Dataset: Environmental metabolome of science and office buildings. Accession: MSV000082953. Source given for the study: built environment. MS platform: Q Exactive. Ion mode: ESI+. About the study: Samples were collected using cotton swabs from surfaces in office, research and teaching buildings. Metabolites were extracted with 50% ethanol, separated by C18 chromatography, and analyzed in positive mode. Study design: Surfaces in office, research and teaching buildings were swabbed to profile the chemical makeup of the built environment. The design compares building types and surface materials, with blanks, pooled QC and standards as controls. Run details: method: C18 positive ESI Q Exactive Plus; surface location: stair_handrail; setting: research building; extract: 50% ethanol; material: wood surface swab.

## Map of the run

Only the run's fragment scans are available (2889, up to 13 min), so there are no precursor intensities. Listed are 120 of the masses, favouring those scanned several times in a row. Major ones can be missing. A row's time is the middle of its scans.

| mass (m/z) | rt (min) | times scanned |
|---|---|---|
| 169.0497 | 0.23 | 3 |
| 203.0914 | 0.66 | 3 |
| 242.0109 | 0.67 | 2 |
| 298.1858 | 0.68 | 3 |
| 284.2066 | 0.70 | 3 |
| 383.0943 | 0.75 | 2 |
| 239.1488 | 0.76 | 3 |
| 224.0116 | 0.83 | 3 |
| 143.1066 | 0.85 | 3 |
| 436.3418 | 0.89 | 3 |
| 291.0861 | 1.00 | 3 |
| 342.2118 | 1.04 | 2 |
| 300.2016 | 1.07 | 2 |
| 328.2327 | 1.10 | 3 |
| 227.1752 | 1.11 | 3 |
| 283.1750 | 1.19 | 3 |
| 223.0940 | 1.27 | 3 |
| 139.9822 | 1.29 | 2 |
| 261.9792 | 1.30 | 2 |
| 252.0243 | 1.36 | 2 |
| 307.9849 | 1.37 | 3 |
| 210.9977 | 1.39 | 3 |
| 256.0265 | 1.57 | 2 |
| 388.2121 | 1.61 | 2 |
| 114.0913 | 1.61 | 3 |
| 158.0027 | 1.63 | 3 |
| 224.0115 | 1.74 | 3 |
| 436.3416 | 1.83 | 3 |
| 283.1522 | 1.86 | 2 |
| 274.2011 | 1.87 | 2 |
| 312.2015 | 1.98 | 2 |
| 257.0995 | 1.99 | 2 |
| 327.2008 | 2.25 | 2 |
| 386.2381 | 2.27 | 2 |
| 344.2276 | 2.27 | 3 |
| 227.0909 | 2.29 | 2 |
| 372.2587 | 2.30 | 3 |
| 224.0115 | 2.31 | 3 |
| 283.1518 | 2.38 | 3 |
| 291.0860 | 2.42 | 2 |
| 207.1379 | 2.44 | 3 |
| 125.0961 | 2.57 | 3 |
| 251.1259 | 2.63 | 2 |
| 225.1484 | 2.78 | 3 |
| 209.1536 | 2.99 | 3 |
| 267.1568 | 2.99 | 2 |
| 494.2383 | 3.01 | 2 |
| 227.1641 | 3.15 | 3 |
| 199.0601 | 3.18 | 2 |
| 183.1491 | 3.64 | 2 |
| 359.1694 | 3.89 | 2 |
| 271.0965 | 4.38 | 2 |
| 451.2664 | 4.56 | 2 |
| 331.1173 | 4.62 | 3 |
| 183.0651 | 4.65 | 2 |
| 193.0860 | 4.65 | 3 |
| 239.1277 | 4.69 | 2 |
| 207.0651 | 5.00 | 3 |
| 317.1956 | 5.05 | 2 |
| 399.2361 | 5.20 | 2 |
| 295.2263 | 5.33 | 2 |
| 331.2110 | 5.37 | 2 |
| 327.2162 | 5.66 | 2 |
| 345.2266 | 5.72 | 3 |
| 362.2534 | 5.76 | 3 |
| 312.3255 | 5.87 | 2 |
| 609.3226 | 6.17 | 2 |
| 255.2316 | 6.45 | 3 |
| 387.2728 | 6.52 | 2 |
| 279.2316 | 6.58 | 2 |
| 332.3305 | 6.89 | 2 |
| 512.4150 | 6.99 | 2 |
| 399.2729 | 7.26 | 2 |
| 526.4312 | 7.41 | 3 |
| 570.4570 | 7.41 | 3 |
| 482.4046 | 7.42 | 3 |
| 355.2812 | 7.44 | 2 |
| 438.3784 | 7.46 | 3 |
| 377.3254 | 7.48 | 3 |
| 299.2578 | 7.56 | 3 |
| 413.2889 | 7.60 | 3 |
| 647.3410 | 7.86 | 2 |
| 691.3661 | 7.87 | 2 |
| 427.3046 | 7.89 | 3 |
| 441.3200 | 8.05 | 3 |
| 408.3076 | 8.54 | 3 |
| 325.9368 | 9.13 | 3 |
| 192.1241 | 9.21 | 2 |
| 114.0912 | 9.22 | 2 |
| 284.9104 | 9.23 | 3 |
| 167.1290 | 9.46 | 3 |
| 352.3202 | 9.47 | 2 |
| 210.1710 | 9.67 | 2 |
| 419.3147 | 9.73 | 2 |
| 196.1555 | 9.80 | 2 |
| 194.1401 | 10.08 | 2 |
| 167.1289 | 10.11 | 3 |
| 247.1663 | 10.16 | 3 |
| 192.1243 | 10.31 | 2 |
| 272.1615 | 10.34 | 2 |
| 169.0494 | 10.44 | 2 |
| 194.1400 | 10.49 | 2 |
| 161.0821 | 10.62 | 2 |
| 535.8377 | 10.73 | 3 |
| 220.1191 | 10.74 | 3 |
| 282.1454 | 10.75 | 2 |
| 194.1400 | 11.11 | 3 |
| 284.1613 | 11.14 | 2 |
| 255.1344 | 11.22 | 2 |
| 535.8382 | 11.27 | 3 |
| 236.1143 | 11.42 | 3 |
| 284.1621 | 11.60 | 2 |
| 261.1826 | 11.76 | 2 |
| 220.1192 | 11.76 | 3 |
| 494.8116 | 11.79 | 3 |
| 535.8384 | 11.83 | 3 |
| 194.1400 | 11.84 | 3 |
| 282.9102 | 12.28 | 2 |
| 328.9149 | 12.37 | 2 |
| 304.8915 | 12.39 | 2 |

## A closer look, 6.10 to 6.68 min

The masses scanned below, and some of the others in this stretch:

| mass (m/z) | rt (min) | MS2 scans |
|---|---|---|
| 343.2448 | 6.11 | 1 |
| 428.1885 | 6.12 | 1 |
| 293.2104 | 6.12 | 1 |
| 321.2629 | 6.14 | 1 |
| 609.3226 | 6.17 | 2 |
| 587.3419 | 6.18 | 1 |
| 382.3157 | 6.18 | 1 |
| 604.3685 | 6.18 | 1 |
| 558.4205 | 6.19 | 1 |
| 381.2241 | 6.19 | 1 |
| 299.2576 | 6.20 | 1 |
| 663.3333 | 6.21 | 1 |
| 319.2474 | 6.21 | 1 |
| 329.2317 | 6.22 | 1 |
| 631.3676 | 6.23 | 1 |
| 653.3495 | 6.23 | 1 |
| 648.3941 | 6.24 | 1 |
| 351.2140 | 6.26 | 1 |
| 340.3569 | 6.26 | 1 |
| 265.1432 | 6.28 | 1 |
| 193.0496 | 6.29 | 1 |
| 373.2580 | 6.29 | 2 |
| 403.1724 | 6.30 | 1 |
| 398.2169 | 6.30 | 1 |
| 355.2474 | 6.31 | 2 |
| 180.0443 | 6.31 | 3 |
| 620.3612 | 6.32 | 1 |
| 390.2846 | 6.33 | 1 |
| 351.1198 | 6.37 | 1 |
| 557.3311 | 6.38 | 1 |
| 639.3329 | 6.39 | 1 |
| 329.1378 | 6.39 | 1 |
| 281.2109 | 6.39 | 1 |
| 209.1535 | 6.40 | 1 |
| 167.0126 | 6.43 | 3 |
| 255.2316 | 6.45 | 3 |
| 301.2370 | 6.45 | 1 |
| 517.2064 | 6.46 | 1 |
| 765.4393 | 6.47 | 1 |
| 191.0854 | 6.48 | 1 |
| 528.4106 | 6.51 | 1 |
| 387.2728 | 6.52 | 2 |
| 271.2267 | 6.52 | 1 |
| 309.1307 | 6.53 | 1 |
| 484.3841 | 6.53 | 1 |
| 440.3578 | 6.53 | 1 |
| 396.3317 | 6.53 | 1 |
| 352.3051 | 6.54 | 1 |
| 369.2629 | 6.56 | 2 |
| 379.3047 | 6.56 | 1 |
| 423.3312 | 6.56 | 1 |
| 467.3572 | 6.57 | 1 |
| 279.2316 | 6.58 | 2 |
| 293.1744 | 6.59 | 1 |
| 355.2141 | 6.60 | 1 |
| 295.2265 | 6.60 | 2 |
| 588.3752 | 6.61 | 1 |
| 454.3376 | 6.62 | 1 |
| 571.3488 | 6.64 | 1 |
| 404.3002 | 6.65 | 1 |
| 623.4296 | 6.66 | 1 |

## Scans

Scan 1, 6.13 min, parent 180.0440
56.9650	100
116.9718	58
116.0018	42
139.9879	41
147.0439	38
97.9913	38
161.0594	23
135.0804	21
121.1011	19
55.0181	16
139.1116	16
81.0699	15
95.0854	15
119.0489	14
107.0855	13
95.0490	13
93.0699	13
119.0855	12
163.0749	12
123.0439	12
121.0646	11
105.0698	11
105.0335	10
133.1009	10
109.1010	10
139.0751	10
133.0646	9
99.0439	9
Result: Fragments with one fitting formula: 105.0698 C8H9+, 99.0439 C5H7O2+, 55.0181 C3H3O+.

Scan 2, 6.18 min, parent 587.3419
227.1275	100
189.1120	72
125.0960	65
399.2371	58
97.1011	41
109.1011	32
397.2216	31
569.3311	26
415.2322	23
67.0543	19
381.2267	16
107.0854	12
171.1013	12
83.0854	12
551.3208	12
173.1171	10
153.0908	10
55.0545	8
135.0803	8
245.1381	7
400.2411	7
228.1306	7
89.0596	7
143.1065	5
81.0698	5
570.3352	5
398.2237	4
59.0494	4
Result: Best ion formula, uncertain: C30H51O11+. (p = 0.62).
Annotated peaks: 55.0545: C4H7+; 59.0494: C3H7O+; 67.0543: C5H7+; 81.0698: C6H9+; 83.0854: C6H11+; 89.0596: C4H9O2+; 97.1011: C7H13+; 107.0854: C8H11+; 109.1011: C8H13+; 125.0960: C8H13O+; 135.0803: C9H11O+; 143.1065: C8H15O2+; 153.0908: C9H13O2+; 171.1013: C9H15O3+; 173.1171: C9H17O3+; 189.1120: C9H17O4+; 227.1275: C12H19O4+; 245.1381: C12H21O5+; 381.2267: C21H33O6+; 397.2216: C21H33O7+; 399.2371: C21H35O7+; 415.2322: C21H35O8+; 551.3208: C30H47O9+; 569.3311: C30H49O10+

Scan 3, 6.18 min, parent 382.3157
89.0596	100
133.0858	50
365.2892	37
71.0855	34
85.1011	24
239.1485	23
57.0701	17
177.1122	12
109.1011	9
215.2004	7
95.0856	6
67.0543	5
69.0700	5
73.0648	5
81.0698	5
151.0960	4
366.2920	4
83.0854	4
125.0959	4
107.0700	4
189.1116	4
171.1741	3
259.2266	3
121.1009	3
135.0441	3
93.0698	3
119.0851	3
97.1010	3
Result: [M+NH4]+ of C19H40O6; a weak lead is 3,6,9,12,15-Pentaoxatetracosan-1-ol, CCCCCCCCCOCCOCCOCCOCCOCCO or something close to it. (p = 0.51). Class: Organooxygen compounds.
Structure candidates for C19H40O6 [M+NH4]+, most likely first: 3,6,9,12,15-Pentaoxatetracosan-1-ol, CCCCCCCCCOCCOCCOCCOCCOCCO (31%); CC(C)CCCCCCOCCOCCOCCOCCOCCO (6%); CCC(C)CCCCCOCCOCCOCCOCCOCCO (5%); not listed (58%)
Annotated peaks: 57.0701: C4H9+; 67.0543: C5H7+; 69.0700: C5H9+; 71.0855: C5H11+; 73.0648: C4H9O+; 81.0698: C6H9+; 85.1011: C6H13+; 89.0596: C4H9O2+; 95.0856: C7H11+; 109.1011: C8H13+; 133.0858: C6H13O3+; 151.0960: C6H15O4+; 177.1122: C8H17O4+; 239.1485: C10H23O6+; 365.2892: C19H41O6+

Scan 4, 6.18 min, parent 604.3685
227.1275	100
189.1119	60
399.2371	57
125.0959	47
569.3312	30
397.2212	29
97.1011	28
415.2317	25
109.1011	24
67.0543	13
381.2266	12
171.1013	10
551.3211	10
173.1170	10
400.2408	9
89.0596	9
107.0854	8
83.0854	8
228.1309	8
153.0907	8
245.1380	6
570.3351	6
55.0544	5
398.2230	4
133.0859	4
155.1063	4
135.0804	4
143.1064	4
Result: Best ion formula, uncertain: C30H54NO11+.
Annotated peaks: 55.0544: C4H7+; 67.0543: C5H7+; 83.0854: C6H11+; 89.0596: C4H9O2+; 97.1011: C7H13+; 107.0854: C8H11+; 109.1011: C8H13+; 125.0959: C8H13O+; 153.0907: C9H13O2+; 171.1013: C9H15O3+; 173.1170: C9H17O3+; 189.1119: C9H17O4+; 227.1275: C12H19O4+; 245.1380: C12H21O5+; 381.2266: C21H33O6+; 397.2212: C21H33O7+; 399.2371: C21H35O7+; 415.2317: C21H35O8+; 551.3211: C30H47O9+; 569.3312: C30H49O10+

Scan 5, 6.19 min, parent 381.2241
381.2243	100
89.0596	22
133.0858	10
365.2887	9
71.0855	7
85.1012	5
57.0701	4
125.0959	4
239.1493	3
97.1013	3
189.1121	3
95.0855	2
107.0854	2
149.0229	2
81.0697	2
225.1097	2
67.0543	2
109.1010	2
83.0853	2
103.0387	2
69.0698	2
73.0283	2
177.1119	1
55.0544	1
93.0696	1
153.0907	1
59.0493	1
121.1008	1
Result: Ion C19H34NaO6+, likely [M+Na]+ of C19H34O6; structure open. This ion alone may not settle the call. (p = 0.82).
Annotated peaks: 55.0544: C4H7+; 57.0701: C4H9+; 59.0493: C3H7O+; 67.0543: C5H7+; 69.0698: C5H9+; 71.0855: C5H11+; 73.0283: C3H5O2+; 81.0697: C6H9+; 83.0853: C6H11+; 85.1012: C6H13+; 89.0596: C4H9O2+; 93.0696: C7H9+; 95.0855: C7H11+; 97.1013: C7H13+; 103.0387: C4H7O3+; 107.0854: C8H11+; 109.1010: C8H13+; 121.1008: C9H13+; 125.0959: C8H13O+; 133.0858: C6H13O3+; 149.0229: C8H5O3+; 153.0907: C9H13O2+; 177.1119: C8H17O4+; 189.1121: C9H17O4+; 225.1097: C10H18NaO4+; 239.1493: C10H23O6+; 381.2243: precursor

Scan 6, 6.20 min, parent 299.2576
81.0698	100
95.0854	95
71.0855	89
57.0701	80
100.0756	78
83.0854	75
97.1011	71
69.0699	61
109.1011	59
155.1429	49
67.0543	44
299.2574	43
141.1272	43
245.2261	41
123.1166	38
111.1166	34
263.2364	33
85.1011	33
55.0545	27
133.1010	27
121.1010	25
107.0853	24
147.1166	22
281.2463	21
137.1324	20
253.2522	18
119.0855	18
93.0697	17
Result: Ion C18H35O3+, likely [M+H]+ of C18H34O3; structure open. (p = 0.83). Class: Fatty Acyls.
Annotated peaks: 55.0545: C4H7+; 57.0701: C4H9+; 67.0543: C5H7+; 69.0699: C5H9+; 71.0855: C5H11+; 81.0698: C6H9+; 83.0854: C6H11+; 85.1011: C6H13+; 93.0697: C7H9+; 95.0854: C7H11+; 97.1011: C7H13+; 107.0853: C8H11+; 109.1011: C8H13+; 111.1166: C8H15+; 119.0855: C9H11+; 121.1010: C9H13+; 123.1166: C9H15+; 133.1010: C10H13+; 137.1324: C10H17+; 141.1272: C9H17O+; 147.1166: C11H15+; 155.1429: C10H19O+; 245.2261: C18H29+; 253.2522: C17H33O+; 263.2364: C18H31O+; 281.2463: C18H33O2+; 299.2574: precursor

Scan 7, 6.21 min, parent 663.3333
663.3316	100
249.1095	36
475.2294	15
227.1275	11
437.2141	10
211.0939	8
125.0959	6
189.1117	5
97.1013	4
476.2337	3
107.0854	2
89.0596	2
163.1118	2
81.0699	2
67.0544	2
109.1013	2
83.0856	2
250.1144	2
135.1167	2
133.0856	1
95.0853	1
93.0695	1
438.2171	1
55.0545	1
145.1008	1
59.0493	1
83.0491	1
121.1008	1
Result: Best ion formula, uncertain: C33H52NaO12+. This ion alone may not settle the call. (p = 0.71).
Annotated peaks: 67.0544: C5H7+; 81.0699: C6H9+; 83.0856: C6H11+; 89.0596: C4H9O2+; 97.1013: C7H13+; 107.0854: C8H11+; 109.1013: C8H13+; 125.0959: C8H13O+; 133.0856: C6H13O3+; 135.1167: C10H15+; 163.1118: C11H15O+; 189.1117: C9H17O4+; 211.0939: C9H16NaO4+; 227.1275: C12H19O4+; 249.1095: C12H18NaO4+; 437.2141: C21H34NaO8+; 475.2294: C24H36NaO8+; 663.3316: precursor

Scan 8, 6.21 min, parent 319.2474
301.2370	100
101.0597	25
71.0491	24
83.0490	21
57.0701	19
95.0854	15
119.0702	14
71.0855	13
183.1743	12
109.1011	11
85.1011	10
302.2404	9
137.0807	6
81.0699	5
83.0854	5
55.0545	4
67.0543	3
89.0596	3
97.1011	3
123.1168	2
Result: Ion C17H35O5+, likely [M+H]+ of C17H34O5; structure open. (p = 1.00). Class: Fatty Acyls.
Structure candidates for C17H34O5 [M+H]+, most likely first: [3-hydroxy-2,2-bis(hydroxymethyl)propyl] dodecanoate, CCCCCCCCCCCC(=O)OCC(CO)(CO)CO (33%); not listed (67%)
Annotated peaks: 57.0701: C4H9+; 71.0491: C4H7O+; 71.0855: C5H11+; 81.0699: C6H9+; 83.0490: C5H7O+; 83.0854: C6H11+; 85.1011: C6H13+; 95.0854: C7H11+; 101.0597: C5H9O2+; 109.1011: C8H13+; 119.0702: C5H11O3+; 137.0807: C5H13O4+; 183.1743: C12H23O+; 301.2370: C17H33O4+

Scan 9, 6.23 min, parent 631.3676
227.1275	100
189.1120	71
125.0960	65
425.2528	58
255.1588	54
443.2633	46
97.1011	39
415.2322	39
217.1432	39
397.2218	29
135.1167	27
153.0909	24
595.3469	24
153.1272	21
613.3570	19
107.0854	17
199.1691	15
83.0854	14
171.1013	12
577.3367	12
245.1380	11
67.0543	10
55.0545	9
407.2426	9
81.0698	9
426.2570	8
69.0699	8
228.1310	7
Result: Best ion formula, uncertain: C32H55O12+.
Annotated peaks: 55.0545: C4H7+; 67.0543: C5H7+; 69.0699: C5H9+; 81.0698: C6H9+; 83.0854: C6H11+; 97.1011: C7H13+; 107.0854: C8H11+; 125.0960: C8H13O+; 135.1167: C10H15+; 153.0909: C9H13O2+; 153.1272: C10H17O+; 171.1013: C9H15O3+; 189.1120: C9H17O4+; 199.1691: C12H23O2+; 217.1432: C11H21O4+; 227.1275: C12H19O4+; 245.1380: C12H21O5+; 255.1588: C14H23O4+; 397.2218: C21H33O7+; 407.2426: C23H35O6+; 415.2322: C21H35O8+; 425.2528: C23H37O7+; 443.2633: C23H39O8+; 577.3367: C32H49O9+; 595.3469: C32H51O10+; 613.3570: C32H53O11+

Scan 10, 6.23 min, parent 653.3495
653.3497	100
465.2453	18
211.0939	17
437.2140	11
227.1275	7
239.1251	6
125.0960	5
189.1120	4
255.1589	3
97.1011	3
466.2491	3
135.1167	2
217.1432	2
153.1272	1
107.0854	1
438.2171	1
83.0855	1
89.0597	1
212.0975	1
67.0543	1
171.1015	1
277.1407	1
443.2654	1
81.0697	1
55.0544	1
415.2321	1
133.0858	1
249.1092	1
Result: Best ion formula, uncertain: C32H54NaO12+. (p = 0.72).
Structure candidates for C32H54O12 [M+Na]+, most likely first: CCOC(=O)CCCCCCCC(=O)OCC(COC(=O)CCCCCCCC(=O)O)OC(=O)CCCCCCCC(=O)O (in silico) (11%); not listed (89%)
Annotated peaks: 67.0543: C5H7+; 83.0855: C6H11+; 89.0597: C4H9O2+; 97.1011: C7H13+; 107.0854: C8H11+; 125.0960: C8H13O+; 135.1167: C10H15+; 153.1272: C10H17O+; 171.1015: C9H15O3+; 189.1120: C9H17O4+; 211.0939: C9H16NaO4+; 217.1432: C11H21O4+; 227.1275: C12H19O4+; 239.1251: C11H20NaO4+; 255.1589: C14H23O4+; 277.1407: C14H22NaO4+; 437.2140: C21H34NaO8+; 465.2453: C23H38NaO8+; 653.3497: precursor

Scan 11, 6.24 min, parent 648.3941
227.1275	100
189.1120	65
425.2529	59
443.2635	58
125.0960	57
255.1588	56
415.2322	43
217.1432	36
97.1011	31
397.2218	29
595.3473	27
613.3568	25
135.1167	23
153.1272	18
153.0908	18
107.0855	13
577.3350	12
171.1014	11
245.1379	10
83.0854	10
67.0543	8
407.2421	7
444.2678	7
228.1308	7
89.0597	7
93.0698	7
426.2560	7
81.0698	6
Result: Best ion formula, uncertain: C32H58NO12+.
Annotated peaks: 67.0543: C5H7+; 81.0698: C6H9+; 83.0854: C6H11+; 89.0597: C4H9O2+; 93.0698: C7H9+; 97.1011: C7H13+; 107.0855: C8H11+; 125.0960: C8H13O+; 135.1167: C10H15+; 153.0908: C9H13O2+; 153.1272: C10H17O+; 171.1014: C9H15O3+; 189.1120: C9H17O4+; 217.1432: C11H21O4+; 227.1275: C12H19O4+; 245.1379: C12H21O5+; 255.1588: C14H23O4+; 397.2218: C21H33O7+; 415.2322: C21H35O8+; 425.2529: C23H37O7+; 443.2635: C23H39O8+; 577.3350: C32H49O9+; 595.3473: C32H51O10+; 613.3568: C32H53O11+

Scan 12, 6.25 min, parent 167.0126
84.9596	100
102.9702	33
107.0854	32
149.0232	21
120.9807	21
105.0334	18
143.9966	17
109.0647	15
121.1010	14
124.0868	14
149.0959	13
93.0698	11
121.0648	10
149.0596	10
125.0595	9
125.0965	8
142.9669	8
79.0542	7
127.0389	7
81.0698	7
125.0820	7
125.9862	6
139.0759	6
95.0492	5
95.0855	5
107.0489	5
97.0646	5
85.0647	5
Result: Reads as inorganic or metal-containing ion. This scan alone may not settle the call. (p = 0.78)

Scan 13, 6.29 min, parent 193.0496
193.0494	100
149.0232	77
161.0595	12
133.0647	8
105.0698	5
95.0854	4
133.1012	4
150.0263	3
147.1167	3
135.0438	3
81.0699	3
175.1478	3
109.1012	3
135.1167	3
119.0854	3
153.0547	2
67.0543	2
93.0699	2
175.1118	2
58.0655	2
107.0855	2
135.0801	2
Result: Composition C10H9O4+; not identified further. (p = 0.98).
Structure candidates, most likely first: 4-[(2-hydroxyethoxy)carbonyl]benzoic acid, O=C(O)c1ccc(C(=O)OCCO)cc1 as [M+H-H2O]+ (14%); 3,4-dihydro-2,5-benzodioxocine-1,6-dione, O=C1OCCOC(=O)c2ccccc21 as [M+H]+ (9%); 3,6-dioxabicyclo[6.3.1]dodeca-1(12),8,10-triene-2,7-dione, O=C1OCCOC(=O)c2cccc1c2 as [M+H]+ (7%); 3,6-dioxabicyclo[6.2.2]dodeca-1(10),8,11-triene-2,7-dione, O=C1OCCOC(=O)c2ccc1cc2 as [M+H]+ (5%); not listed (65%)
Annotated peaks: 105.0698: C8H9+; 135.0438: C8H7O2+; 149.0232: C8H5O3+; 193.0494: precursor

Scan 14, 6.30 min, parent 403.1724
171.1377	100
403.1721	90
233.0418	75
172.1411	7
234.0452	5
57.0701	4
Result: Ion C20H28NaO7+, likely [M+Na]+ of C20H28O7; structure open. This ion alone may not settle the call. (p = 0.92).
Annotated peaks: 57.0701: C4H9+; 171.1377: C10H19O2+; 233.0418: C10H10NaO5+; 403.1721: precursor

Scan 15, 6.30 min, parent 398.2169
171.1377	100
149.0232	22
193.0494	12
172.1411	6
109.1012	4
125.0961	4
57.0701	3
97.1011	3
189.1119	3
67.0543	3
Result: Elutes with scan 14, and the two masses fit one molecule, C20H28O7, as [M+Na]+ there and [M+NH4]+ here. That would make the ion C20H32NO7+.
Annotated peaks: 149.0232: C8H5O3+; 171.1377: C10H19O2+; 193.0494: C10H9O4+

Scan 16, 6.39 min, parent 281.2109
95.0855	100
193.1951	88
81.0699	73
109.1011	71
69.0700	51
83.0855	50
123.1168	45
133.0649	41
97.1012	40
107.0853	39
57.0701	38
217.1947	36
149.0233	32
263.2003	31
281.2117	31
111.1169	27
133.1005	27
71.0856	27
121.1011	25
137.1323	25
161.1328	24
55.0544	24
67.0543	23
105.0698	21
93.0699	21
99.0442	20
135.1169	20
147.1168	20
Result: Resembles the [M+H]+ spectrum of Nephrosteranic acid (CCCCCCCCCCCC1OC(=O)C(C)C1C(=O)O, m/z 299.2217); the precursor differs by -H2O. That gives C17H29O3+. The scaffold is a hypothesis.
Annotated peaks: 55.0544: C4H7+; 57.0701: C4H9+; 67.0543: C5H7+; 69.0700: C5H9+; 71.0856: C5H11+; 81.0699: C6H9+; 83.0855: C6H11+; 93.0699: C7H9+; 95.0855: C7H11+; 97.1012: C7H13+; 105.0698: C8H9+; 107.0853: C8H11+; 109.1011: C8H13+; 121.1011: C9H13+; 123.1168: C9H15+; 133.0649: C9H9O+; 133.1005: C10H13+; 135.1169: C10H15+; 137.1323: C10H17+; 147.1168: C11H15+; 161.1328: C12H17+; 217.1947: C16H25+; 263.2003: C17H27O2+; 281.2117: precursor

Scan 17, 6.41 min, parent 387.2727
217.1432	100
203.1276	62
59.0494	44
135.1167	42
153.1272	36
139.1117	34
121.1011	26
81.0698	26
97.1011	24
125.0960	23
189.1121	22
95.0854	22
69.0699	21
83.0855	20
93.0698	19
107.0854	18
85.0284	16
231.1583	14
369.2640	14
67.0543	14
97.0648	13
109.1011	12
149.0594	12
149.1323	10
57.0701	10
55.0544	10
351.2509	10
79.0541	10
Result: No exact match. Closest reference: 16-hydroxypalmitic acid, O=C(O)CCCCCCCCCCCCCCCO ([M+H-H2O]+ 255.2319), shifted by +132.0423 (+C5H8O4). Ion formula C21H39O6+. The scaffold is a hypothesis.
Annotated peaks: 55.0544: C4H7+; 57.0701: C4H9+; 67.0543: C5H7+; 69.0699: C5H9+; 79.0541: C6H7+; 81.0698: C6H9+; 83.0855: C6H11+; 93.0698: C7H9+; 95.0854: C7H11+; 97.0648: C6H9O+; 97.1011: C7H13+; 107.0854: C8H11+; 109.1011: C8H13+; 121.1011: C9H13+; 125.0960: C8H13O+; 135.1167: C10H15+; 139.1117: C9H15O+; 149.1323: C11H17+; 153.1272: C10H17O+; 189.1121: C9H17O4+; 203.1276: C10H19O4+; 217.1432: C11H21O4+; 369.2640: C21H37O5+

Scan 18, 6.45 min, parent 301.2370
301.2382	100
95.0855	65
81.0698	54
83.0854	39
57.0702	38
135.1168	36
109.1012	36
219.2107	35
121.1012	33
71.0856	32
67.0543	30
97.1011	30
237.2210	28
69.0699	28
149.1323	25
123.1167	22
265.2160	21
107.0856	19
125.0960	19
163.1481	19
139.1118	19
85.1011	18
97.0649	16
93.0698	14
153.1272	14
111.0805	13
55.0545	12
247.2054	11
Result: Ion C17H33O4+, likely [M+H]+ of C17H32O4; structure open. (p = 0.99). Class: Fatty Acyls.
Structure candidates for C17H32O4 [M+H]+, most likely first: Heptadecanedioic acid, O=C(O)CCCCCCCCCCCCCCCC(=O)O (46%); not listed (54%)
Annotated peaks: 55.0545: C4H7+; 57.0702: C4H9+; 67.0543: C5H7+; 69.0699: C5H9+; 71.0856: C5H11+; 81.0698: C6H9+; 83.0854: C6H11+; 85.1011: C6H13+; 93.0698: C7H9+; 95.0855: C7H11+; 97.0649: C6H9O+; 97.1011: C7H13+; 107.0856: C8H11+; 109.1012: C8H13+; 111.0805: C7H11O+; 121.1012: C9H13+; 123.1167: C9H15+; 125.0960: C8H13O+; 135.1168: C10H15+; 139.1118: C9H15O+; 149.1323: C11H17+; 153.1272: C10H17O+; 163.1481: C12H19+; 219.2107: C16H27+; 237.2210: C16H29O+; 247.2054: C17H27O+; 265.2160: C17H29O2+; 301.2382: precursor

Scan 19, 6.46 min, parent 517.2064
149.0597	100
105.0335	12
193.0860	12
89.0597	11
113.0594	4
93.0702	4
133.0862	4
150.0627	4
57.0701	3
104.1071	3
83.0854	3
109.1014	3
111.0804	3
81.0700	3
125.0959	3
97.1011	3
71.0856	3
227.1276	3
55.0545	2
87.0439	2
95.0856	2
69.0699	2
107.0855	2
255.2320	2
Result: Best ion formula, uncertain: C27H33O10+. (p = 0.64).
Annotated peaks: 89.0597: C4H9O2+; 93.0702: C7H9+; 105.0335: C7H5O+; 113.0594: C6H9O2+; 133.0862: C6H13O3+; 149.0597: C9H9O2+; 193.0860: C11H13O3+

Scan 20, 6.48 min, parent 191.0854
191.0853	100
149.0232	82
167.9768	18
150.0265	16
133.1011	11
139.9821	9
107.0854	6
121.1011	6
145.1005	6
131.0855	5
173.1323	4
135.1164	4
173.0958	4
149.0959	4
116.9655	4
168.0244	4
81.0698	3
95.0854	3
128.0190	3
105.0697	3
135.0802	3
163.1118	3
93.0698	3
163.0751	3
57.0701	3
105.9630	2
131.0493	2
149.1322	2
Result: Unassigned.

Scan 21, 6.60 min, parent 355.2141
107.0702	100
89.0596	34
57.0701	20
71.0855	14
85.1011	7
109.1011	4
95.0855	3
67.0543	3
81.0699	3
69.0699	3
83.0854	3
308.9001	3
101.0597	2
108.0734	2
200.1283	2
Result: Ion C16H35O6S+, likely [M+H]+ of C16H34O6S; structure open. (p = 0.96). Class: Organic sulfuric acids and derivatives.
Structure candidates for C16H34O6S [M+H]+, most likely first: 2-(2-dodecoxyethoxy)ethyl hydrogen sulfate, CCCCCCCCCCCCOCCOCCOS(=O)(=O)O (55%); not listed (45%)
Annotated peaks: 57.0701: C4H9+; 71.0855: C5H11+; 85.1011: C6H13+; 89.0596: C4H9O2+; 107.0702: C4H11O3+; 109.1011: C8H13+

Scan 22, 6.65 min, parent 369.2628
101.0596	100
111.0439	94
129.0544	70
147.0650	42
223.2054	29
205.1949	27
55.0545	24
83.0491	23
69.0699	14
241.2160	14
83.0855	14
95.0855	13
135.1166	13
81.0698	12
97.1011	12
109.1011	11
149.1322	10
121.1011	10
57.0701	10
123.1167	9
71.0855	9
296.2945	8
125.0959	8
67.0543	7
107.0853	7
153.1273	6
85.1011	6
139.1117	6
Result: Composition C21H37O5+; not identified further. (p = 0.99).
Annotated peaks: 55.0545: C4H7+; 57.0701: C4H9+; 67.0543: C5H7+; 69.0699: C5H9+; 71.0855: C5H11+; 81.0698: C6H9+; 83.0491: C5H7O+; 83.0855: C6H11+; 85.1011: C6H13+; 95.0855: C7H11+; 97.1011: C7H13+; 101.0596: C5H9O2+; 107.0853: C8H11+; 109.1011: C8H13+; 111.0439: C6H7O2+; 121.1011: C9H13+; 123.1167: C9H15+; 125.0959: C8H13O+; 129.0544: C6H9O3+; 135.1166: C10H15+; 139.1117: C9H15O+; 147.0650: C6H11O4+; 149.1322: C11H17+; 153.1273: C10H17O+; 205.1949: C15H25+; 223.2054: C15H27O+; 241.2160: C15H29O2+

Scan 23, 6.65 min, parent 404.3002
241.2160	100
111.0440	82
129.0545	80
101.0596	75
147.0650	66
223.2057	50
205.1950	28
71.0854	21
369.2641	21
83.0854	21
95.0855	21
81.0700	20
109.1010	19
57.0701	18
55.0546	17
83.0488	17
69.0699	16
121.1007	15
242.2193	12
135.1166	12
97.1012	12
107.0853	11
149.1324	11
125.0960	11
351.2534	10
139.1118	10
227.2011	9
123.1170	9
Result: Ion C21H42NO6+, likely [M+NH4]+ of C21H38O6; structure open. (p = 0.99). Class: Fatty Acyls.
Annotated peaks: 55.0546: C4H7+; 57.0701: C4H9+; 69.0699: C5H9+; 71.0854: C5H11+; 81.0700: C6H9+; 83.0488: C5H7O+; 83.0854: C6H11+; 95.0855: C7H11+; 97.1012: C7H13+; 101.0596: C5H9O2+; 107.0853: C8H11+; 109.1010: C8H13+; 111.0440: C6H7O2+; 121.1007: C9H13+; 123.1170: C9H15+; 125.0960: C8H13O+; 129.0545: C6H9O3+; 135.1166: C10H15+; 139.1118: C9H15O+; 147.0650: C6H11O4+; 149.1324: C11H17+; 205.1950: C15H25+; 223.2057: C15H27O+; 227.2011: C14H27O2+; 241.2160: C15H29O2+; 351.2534: C21H35O4+; 369.2641: C21H37O5+

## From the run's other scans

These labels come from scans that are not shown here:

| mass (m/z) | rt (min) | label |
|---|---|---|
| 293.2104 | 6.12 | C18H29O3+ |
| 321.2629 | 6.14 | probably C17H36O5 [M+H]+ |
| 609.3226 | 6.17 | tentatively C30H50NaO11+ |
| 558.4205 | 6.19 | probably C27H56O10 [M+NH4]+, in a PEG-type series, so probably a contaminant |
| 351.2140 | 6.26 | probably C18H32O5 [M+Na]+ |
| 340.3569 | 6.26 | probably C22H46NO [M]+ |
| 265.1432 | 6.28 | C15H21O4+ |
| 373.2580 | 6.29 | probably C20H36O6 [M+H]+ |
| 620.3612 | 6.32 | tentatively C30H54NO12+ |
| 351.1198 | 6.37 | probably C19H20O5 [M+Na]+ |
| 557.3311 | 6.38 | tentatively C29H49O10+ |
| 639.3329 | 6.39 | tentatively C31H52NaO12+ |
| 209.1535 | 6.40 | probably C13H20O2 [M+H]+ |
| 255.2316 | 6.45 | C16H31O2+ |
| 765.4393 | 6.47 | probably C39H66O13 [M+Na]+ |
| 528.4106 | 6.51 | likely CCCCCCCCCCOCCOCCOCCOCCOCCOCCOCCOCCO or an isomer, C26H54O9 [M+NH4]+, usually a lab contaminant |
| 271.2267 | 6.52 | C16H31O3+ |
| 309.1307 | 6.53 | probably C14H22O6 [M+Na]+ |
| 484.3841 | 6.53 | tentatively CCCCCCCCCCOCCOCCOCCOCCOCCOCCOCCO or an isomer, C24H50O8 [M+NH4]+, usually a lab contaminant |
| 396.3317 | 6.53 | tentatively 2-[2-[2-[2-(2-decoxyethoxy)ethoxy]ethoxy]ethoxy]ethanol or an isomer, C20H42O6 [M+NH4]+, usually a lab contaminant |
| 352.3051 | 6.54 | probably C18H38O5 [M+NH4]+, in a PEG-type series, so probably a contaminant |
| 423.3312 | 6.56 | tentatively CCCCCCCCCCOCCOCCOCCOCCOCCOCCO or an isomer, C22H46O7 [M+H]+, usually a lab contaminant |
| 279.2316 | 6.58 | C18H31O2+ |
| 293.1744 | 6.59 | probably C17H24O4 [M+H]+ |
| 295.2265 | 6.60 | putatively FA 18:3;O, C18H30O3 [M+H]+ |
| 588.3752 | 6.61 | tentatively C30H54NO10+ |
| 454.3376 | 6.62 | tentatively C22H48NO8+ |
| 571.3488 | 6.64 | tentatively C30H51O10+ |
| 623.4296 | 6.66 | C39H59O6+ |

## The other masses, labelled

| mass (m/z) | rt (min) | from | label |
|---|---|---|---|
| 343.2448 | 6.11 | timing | probably [M+Na]+ of the molecule that gives 321.2629 (C17H36O5) |
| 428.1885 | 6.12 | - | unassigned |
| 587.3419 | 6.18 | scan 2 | tentatively C30H51O11+ |
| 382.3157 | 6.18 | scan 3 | tentatively 3,6,9,12,15-Pentaoxatetracosan-1-ol or an isomer, C19H40O6 [M+NH4]+, usually a lab contaminant |
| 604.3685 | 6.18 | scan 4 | tentatively C30H54NO11+ |
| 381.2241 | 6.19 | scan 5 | probably C19H34O6 [M+Na]+ |
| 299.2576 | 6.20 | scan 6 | probably C18H34O3 [M+H]+ |
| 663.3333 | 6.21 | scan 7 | tentatively C33H52NaO12+ |
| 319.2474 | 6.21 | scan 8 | probably C17H34O5 [M+H]+ |
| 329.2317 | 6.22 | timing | probably [M+H]+ of the molecule that gives 351.2140 (C18H32O5) |
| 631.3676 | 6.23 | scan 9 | tentatively C32H55O12+ |
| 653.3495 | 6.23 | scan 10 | tentatively C32H54NaO12+ |
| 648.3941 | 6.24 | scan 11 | tentatively C32H58NO12+ |
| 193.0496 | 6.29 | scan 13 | C10H9O4+ |
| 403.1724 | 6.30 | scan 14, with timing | probably [M+Na]+ of the molecule that gives 398.2169 (C20H28O7) |
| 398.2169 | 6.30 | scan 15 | probably C20H28O7 [M+NH4]+ |
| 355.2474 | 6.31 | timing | probably [M+H-H2O]+ of the molecule that gives 373.2580 (C20H36O6) |
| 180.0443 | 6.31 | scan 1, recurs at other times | unassigned (perhaps background, or a peak's tail) |
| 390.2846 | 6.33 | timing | probably [M+NH4]+ of the molecule that gives 373.2580 (C20H36O6) |
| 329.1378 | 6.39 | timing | probably [M+H]+ of the molecule that gives 351.1198 (C19H20O5) |
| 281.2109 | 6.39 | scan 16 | C17H29O3+ |
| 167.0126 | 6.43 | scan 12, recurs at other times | probably an inorganic or metal-containing ion (perhaps background, or a peak's tail) |
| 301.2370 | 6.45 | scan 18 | probably C17H32O4 [M+H]+ |
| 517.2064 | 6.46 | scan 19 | tentatively C27H33O10+ |
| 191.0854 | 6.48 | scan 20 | unassigned |
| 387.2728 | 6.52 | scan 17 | C21H39O6+ |
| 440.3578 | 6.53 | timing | probably [M+NH4]+ of the molecule that gives 423.3312 (tentatively CCCCCCCCCCOCCOCCOCCOCCOCCOCCO or an isomer), usually a lab contaminant |
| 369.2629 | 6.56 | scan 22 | C21H37O5+ |
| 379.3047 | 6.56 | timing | probably [M+H]+ of the molecule that gives 396.3317 (C20H42O6), usually a lab contaminant |
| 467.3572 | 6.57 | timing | probably [M+H]+ of the molecule that gives 484.3841 (tentatively CCCCCCCCCCOCCOCCOCCOCCOCCOCCOCCO or an isomer), usually a lab contaminant |
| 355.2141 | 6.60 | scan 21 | probably C16H34O6S [M+H]+ |
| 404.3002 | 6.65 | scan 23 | probably C21H38O6 [M+NH4]+ |

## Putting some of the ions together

- At 6.14 min, 2 masses probably come from one molecule, C17H36O5: 321.2629 [M+H]+ and 343.2448 [M+Na]+.
- At 6.26 min, 2 masses probably come from one molecule, C18H32O5: 351.2140 [M+Na]+ and 329.2317 [M+H]+.
- At 6.29 min, 3 masses probably come from one molecule, C20H36O6: 373.2580 [M+H]+, 390.2846 [M+NH4]+ and 355.2474 [M+H-H2O]+.
- At 6.30 min, 2 masses probably come from one molecule, C20H28O7: 398.2169 [M+NH4]+ and 403.1724 [M+Na]+.
- At 6.37 min, 2 masses probably come from one molecule, C19H20O5: 351.1198 [M+Na]+ and 329.1378 [M+H]+.
- At 6.53 min, 2 masses probably come from one molecule, tentatively CCCCCCCCCCOCCOCCOCCOCCOCCOCCOCCO or an isomer (C24H50O8), usually a lab contaminant: 484.3841 [M+NH4]+ and 467.3572 [M+H]+.
- At 6.53 min, 2 masses probably come from one molecule, tentatively 2-[2-[2-[2-(2-decoxyethoxy)ethoxy]ethoxy]ethoxy]ethanol or an isomer (C20H42O6), usually a lab contaminant: 396.3317 [M+NH4]+ and 379.3047 [M+H]+.
- At 6.56 min, 2 masses probably come from one molecule, tentatively CCCCCCCCCCOCCOCCOCCOCCOCCOCCO or an isomer (C22H46O7), usually a lab contaminant: 423.3312 [M+H]+ and 440.3578 [M+NH4]+.